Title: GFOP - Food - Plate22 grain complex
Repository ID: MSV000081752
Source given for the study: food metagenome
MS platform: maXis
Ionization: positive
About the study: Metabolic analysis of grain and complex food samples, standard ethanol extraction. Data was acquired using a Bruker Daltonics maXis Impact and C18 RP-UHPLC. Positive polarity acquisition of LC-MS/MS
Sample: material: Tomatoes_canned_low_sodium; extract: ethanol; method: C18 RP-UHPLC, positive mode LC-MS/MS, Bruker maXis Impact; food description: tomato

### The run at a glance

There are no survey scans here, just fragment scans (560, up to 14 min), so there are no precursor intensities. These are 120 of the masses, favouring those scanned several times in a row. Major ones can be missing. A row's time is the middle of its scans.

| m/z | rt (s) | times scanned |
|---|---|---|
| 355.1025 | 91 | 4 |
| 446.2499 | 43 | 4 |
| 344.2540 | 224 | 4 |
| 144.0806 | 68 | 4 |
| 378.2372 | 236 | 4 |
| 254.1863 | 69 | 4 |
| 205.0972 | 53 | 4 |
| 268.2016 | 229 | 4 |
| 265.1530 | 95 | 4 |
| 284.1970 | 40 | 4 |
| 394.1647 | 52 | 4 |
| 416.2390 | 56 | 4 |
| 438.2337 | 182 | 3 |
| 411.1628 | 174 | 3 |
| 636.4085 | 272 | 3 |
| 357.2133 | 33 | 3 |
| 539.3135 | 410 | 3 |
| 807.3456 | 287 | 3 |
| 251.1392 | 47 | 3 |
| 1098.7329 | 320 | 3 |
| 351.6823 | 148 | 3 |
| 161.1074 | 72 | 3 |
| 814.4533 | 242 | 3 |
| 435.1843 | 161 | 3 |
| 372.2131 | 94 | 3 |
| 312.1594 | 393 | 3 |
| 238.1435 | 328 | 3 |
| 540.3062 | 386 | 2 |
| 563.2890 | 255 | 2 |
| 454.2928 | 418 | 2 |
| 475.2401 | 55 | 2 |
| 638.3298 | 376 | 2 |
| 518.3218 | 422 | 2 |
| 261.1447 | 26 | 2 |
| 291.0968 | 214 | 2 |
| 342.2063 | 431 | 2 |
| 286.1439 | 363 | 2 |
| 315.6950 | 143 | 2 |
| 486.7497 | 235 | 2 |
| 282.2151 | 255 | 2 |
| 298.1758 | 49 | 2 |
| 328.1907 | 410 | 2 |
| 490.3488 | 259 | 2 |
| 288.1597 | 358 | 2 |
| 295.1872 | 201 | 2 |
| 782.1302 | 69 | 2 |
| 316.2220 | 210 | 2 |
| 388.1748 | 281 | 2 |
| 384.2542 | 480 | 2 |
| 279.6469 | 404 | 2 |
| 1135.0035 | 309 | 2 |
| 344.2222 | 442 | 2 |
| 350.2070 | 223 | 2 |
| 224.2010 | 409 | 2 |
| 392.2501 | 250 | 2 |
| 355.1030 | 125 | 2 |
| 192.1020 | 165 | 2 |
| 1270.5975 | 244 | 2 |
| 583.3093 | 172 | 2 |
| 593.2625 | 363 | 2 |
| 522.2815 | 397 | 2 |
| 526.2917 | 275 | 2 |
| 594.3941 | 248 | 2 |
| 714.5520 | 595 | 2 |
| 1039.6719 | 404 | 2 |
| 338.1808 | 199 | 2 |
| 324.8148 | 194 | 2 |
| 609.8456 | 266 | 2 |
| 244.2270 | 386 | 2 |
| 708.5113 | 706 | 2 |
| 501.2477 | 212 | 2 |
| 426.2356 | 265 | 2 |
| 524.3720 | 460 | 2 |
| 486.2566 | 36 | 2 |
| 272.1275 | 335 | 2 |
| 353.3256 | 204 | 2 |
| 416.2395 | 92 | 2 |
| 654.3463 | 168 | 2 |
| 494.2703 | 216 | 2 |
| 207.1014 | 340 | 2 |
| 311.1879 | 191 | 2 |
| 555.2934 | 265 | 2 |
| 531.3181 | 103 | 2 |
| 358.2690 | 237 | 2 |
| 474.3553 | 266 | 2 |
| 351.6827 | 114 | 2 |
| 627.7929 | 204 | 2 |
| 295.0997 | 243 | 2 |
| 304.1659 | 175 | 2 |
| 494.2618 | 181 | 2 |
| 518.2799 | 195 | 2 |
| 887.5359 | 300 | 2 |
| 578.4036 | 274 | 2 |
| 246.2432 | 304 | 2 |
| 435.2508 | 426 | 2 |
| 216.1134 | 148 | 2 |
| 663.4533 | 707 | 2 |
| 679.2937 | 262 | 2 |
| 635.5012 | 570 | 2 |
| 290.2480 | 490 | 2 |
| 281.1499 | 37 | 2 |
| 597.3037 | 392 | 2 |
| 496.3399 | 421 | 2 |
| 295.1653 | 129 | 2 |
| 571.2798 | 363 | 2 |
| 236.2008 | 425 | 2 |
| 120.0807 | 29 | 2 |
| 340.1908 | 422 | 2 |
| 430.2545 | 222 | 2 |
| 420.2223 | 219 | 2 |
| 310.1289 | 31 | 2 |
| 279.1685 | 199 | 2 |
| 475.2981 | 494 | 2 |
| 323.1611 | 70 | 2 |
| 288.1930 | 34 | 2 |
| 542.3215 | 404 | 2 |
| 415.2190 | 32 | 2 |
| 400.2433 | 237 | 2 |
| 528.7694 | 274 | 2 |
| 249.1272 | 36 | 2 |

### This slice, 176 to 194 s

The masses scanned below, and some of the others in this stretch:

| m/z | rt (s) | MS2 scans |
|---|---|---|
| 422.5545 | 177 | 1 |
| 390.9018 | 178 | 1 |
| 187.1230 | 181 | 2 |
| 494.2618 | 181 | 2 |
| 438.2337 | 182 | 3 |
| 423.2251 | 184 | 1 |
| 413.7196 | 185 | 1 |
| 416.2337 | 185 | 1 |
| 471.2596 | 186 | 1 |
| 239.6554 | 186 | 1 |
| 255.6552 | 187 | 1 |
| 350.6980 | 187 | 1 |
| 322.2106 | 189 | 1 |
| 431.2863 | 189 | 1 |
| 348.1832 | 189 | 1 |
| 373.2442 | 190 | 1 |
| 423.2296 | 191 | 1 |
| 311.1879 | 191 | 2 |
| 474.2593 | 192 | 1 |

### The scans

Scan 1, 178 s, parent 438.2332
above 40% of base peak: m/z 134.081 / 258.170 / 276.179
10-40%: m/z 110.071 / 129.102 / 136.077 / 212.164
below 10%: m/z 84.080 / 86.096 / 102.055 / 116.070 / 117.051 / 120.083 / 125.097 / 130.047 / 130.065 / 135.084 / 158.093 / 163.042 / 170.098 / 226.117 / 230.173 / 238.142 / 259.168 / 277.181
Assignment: Tentative composition C19H36NO10+.
Peaks: 84.080: C5H10N+ | 86.096: C5H12N+ | 102.055: C4H8NO2+ | 116.070: C5H10NO2+ | 125.097: C8H13O+ | 130.065: C9H8N+ | 134.081: C5H12NO3+ | 212.164: C12H22NO2+ | 258.170: C13H24NO4+ | 259.168: C17H23O2+ | 276.179: C13H26NO5+

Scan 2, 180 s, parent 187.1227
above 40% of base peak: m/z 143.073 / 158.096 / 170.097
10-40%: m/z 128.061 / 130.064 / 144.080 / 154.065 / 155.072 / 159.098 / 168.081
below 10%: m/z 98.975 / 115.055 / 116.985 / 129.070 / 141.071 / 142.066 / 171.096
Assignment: [M+H]+ of C12H14N2; best candidate, uncertain: Tetrahydroharman, CC1NCCc2c1[nH]c1ccccc21.
Chance of each structure for C12H14N2 [M+H]+: Tetrahydroharman, CC1NCCc2c1[nH]c1ccccc21 (0.63) | 1-methyl-2,3,4,5-tetrahydro-1H-pyrido[4,3-b]indole, CC1NCCc2[nH]c3ccccc3c21 (0.06) | none of these (0.31)
Peaks: 115.055: C9H7+ | 129.070: C10H9+ | 130.064: C9H8N+ | 142.066: C10H8N+ | 143.073: C10H9N+• | 144.080: C10H10N+ | 155.072: C11H9N+• | 158.096: C11H12N+ | 170.097: C12H12N+

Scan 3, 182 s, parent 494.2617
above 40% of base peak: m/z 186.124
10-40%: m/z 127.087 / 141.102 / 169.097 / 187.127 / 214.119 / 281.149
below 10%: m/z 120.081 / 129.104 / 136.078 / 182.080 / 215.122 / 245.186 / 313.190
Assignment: Ion C23H36N5O7+, likely [M+H]+ of C23H35N5O7; structure open.
Chance of each structure for C23H35N5O7 [M+H]+: CC(C)C(NC(=O)C(N)CC(N)=O)C(=O)NC(C(=O)NC(Cc1ccc(O)cc1)C(=O)O)C(C)C (in silico) (0.17) | none of these (0.83)
Peaks: 127.087: C6H11N2O+ | 141.102: C7H13N2O+ | 169.097: C8H13N2O2+ | 182.080: C9H12NO3+ | 186.124: C8H16N3O2+ | 214.119: C9H16N3O3+ | 245.186: C12H25N2O3+ | 281.149: C14H21N2O4+ | 313.190: C19H25N2O2+

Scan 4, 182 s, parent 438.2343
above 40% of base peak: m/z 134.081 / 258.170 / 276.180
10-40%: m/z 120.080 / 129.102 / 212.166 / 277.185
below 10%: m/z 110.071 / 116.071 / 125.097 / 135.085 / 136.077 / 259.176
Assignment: Tentative composition C19H36NO10+.
Peaks: 116.071: C5H10NO2+ | 134.081: C5H12NO3+ | 258.170: C13H24NO4+ | 276.180: C13H26NO5+

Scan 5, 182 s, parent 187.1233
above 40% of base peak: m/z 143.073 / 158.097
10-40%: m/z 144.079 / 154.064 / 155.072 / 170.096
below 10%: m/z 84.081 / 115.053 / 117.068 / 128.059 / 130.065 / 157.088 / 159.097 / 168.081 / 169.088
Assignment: [M+H]+ of C12H14N2; best candidate, uncertain: Tetrahydroharman, CC1NCCc2c1[nH]c1ccccc21.
Chance of each structure for C12H14N2 [M+H]+: Tetrahydroharman, CC1NCCc2c1[nH]c1ccccc21 (0.63) | 1-methyl-2,3,4,5-tetrahydro-1H-pyrido[4,3-b]indole, CC1NCCc2[nH]c3ccccc3c21 (0.06) | none of these (0.31)
Peaks: 84.081: C5H10N+ | 130.065: C9H8N+ | 143.073: C10H9N+• | 155.072: C11H9N+• | 158.097: C11H12N+ | 170.096: C12H12N+

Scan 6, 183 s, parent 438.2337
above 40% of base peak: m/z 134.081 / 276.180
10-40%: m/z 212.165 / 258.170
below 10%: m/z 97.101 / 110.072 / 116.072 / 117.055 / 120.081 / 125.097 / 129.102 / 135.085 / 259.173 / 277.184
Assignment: Tentative composition C19H36NO10+.
Peaks: 97.101: C7H13+ | 117.055: C5H9O3+ | 134.081: C5H12NO3+ | 258.170: C13H24NO4+ | 276.180: C13H26NO5+

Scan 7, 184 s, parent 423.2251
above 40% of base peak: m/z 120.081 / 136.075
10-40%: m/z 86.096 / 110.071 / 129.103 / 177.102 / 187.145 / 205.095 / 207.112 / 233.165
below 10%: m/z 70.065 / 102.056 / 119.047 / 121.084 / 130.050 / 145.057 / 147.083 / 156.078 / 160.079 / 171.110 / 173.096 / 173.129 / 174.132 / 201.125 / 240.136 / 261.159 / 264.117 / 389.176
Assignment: Tentative composition C20H31N4O6+.
Peaks: 70.065: C4H8N+ | 86.096: C5H12N+ | 110.071: C5H8N3+ | 130.050: C5H8NO3+ | 136.075: C8H10NO+ | 173.096: C12H13O+ | 177.102: C10H13N2O+ | 187.145: C9H19N2O2+ | 207.112: C11H15N2O2+ | 233.165: C14H21N2O+ | 261.159: C15H21N2O2+

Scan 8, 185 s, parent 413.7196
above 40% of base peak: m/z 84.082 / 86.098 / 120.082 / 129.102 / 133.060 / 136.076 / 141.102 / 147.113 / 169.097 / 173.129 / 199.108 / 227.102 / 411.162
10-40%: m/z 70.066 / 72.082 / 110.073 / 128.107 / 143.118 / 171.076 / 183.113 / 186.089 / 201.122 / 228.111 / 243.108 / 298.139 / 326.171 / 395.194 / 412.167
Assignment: Small ions: 171.076 C7H11N2O3+, 169.097 C8H13N2O2+, 143.118 C7H15N2O+, 136.076 C8H10NO+, 128.107 C7H14NO+.

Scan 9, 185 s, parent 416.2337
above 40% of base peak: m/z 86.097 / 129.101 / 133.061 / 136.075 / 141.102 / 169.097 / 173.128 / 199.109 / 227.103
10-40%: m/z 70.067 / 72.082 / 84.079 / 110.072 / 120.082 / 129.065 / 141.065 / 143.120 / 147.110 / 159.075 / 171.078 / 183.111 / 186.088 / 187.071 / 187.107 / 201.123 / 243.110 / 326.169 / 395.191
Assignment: Small ions: 169.097 C8H13N2O2+, 141.065 C6H9N2O2+.

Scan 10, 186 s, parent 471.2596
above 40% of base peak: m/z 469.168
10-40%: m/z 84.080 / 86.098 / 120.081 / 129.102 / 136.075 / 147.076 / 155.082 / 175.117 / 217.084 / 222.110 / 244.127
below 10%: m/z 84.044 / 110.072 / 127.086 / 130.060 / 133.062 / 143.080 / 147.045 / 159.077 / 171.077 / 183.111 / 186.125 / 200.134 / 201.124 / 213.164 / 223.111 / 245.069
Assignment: Small ions: 147.076 C5H11N2O3+, 84.080 C5H10N+, 84.044 C4H6NO+.

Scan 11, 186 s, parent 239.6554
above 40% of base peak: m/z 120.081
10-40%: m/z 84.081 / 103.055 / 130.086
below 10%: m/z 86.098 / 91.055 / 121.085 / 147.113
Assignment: Unassigned.

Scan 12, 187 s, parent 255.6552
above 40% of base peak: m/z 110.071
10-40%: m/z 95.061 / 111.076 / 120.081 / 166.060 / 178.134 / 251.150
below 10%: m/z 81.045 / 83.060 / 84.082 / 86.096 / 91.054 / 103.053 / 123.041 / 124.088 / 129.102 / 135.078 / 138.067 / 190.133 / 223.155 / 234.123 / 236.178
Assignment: No annotation.

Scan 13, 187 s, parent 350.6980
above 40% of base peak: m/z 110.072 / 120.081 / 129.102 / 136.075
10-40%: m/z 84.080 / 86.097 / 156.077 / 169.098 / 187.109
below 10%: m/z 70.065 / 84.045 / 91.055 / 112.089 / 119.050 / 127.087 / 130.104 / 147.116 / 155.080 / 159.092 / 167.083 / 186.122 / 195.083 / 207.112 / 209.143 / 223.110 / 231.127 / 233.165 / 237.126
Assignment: Small ions: 147.116 C11H15+, 127.087 C6H11N2O+, 86.097 C5H12N+, 84.080 C5H10N+, 70.065 C4H8N+.

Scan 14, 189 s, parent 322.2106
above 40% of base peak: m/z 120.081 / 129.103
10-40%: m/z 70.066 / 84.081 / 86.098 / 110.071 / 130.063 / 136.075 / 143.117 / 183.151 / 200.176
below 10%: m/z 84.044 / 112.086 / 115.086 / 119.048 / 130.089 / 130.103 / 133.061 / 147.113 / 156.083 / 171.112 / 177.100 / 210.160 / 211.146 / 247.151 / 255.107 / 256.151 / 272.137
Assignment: Small ions: 147.113 C6H15N2O2+, 115.086 C5H11N2O+, 112.086 C5H10N3+, 84.081 C5H10N+, 84.044 C4H6NO+, 70.066 C4H8N+.

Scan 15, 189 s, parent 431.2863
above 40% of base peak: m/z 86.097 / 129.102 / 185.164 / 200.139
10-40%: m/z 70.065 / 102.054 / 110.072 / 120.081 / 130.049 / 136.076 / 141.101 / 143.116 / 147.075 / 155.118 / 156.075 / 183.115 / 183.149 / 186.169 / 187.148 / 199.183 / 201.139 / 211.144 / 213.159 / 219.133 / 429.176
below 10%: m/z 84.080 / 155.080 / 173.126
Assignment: Small ions: 155.118 C8H15N2O+, 136.076 C8H10NO+, 130.049 C5H8NO3+, 86.097 C5H12N+, 84.080 C5H10N+, 70.065 C4H8N+.

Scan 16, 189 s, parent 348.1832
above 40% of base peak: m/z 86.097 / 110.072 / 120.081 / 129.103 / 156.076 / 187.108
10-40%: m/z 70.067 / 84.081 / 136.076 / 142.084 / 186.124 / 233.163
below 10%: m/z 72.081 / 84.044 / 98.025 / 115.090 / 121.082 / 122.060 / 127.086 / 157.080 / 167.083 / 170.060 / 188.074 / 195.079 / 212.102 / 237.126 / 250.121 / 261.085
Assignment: Small ions: 136.076 C8H10NO+, 122.060 C7H8NO+, 86.097 C5H12N+, 84.081 C5H10N+, 84.044 C4H6NO+, 72.081 C4H10N+.

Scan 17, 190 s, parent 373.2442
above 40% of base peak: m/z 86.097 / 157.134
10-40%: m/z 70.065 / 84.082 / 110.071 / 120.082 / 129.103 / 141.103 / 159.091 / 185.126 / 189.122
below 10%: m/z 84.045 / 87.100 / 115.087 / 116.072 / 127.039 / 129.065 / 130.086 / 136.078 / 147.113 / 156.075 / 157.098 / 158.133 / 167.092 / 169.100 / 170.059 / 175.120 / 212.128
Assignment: Tentative composition C17H33N4O5+.
Chance of each structure for C17H32N4O5 [M+H]+: CCC(C)C(NC(=O)C(C)N)C(=O)NC(C)C(=O)NC(C(=O)O)C(C)C (0.10) | none of these (0.90)
Peaks: 70.065: C4H8N+ | 84.045: C4H6NO+ | 84.082: C5H10N+ | 86.097: C5H12N+ | 110.071: C5H8N3+ | 127.039: C6H7O3+ | 129.065: C5H9N2O2+ | 130.086: C6H12NO2+ | 147.113: C6H15N2O2+ | 157.098: C7H13N2O2+ | 157.134: C8H17N2O+ | 159.091: C10H11N2+ | 167.092: C7H11N4O+ | 170.059: C11H8NO+ | 212.128: C11H18NO3+

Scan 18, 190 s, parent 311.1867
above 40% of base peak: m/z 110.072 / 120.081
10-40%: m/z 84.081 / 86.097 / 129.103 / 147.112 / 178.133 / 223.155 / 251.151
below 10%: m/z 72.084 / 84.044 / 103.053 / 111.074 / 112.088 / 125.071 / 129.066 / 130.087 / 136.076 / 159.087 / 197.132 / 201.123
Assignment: Small ions: 136.076 C8H10NO+, 103.053 C8H7+, 86.097 C5H12N+, 84.081 C5H10N+, 84.044 C4H6NO+. Tentative formulas, best first: C18H23N4O+, score 0.38.

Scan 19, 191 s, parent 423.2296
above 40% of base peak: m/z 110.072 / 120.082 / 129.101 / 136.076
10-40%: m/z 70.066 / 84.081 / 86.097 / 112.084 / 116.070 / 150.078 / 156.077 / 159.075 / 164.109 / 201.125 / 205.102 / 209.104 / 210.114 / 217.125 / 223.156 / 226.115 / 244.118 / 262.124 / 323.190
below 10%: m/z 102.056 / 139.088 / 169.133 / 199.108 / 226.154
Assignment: Small ions: 136.076 C8H10NO+, 116.070 C5H10NO2+, 86.097 C5H12N+, 84.081 C5H10N+, 70.066 C4H8N+.

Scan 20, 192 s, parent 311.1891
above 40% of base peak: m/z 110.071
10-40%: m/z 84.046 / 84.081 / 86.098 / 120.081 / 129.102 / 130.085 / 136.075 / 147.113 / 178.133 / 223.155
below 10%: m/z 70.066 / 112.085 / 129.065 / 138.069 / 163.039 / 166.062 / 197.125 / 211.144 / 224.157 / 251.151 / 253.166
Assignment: Small ions: 84.081 C5H10N+.

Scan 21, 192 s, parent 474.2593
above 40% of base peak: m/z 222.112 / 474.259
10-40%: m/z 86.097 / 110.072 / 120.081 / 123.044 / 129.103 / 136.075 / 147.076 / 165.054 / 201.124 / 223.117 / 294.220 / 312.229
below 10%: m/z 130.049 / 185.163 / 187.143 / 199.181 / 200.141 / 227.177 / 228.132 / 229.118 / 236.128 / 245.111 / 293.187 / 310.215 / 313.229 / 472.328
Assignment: Tentative composition C25H36N3O6+.
Chance of each structure for C25H35N3O6 [M+H]+: Di-dihydrocaffeoyl spermidine, O=C(CCc1ccc(O)c(O)c1)NCCCCNCCCNC(=O)CCc1ccc(O)c(O)c1 (0.12) | none of these (0.88)
Peaks: 86.097: C5H12N+ | 110.072: C5H8N3+ | 123.044: C7H7O2+ | 130.049: C5H8NO3+ | 136.075: C8H10NO+ | 147.076: C5H11N2O3+ | 165.054: C9H9O3+ | 187.143: C9H19N2O2+ | 199.181: C11H23N2O+ | 222.112: C12H16NO3+ | 229.118: C10H17N2O4+ | 236.128: C13H18NO3+ | 293.187: C16H25N2O3+ | 294.220: C21H28N+ | 310.215: C21H28NO+ | 312.229: C16H30N3O3+ | 474.259: C25H36N3O6+ (precursor)

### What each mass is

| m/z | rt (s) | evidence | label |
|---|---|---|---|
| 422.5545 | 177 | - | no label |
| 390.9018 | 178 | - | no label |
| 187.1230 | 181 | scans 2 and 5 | tentatively Tetrahydroharman, C12H14N2 [M+H]+ |
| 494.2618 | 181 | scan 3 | probably C23H35N5O7 [M+H]+ |
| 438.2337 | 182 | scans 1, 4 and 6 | tentatively C19H36NO10+ |
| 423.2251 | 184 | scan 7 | tentatively C20H31N4O6+ |
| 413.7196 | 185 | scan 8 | no label |
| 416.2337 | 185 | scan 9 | no label |
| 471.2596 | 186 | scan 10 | no label |
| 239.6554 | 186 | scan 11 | no label |
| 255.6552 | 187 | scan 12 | no label |
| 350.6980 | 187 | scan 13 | no label |
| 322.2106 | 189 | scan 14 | no label |
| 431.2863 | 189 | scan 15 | no label |
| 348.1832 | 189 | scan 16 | no label |
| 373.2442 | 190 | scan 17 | tentatively C17H33N4O5+ |
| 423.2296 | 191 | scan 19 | no label |
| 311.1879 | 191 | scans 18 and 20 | no label |
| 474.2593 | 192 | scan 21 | tentatively C25H36N3O6+ |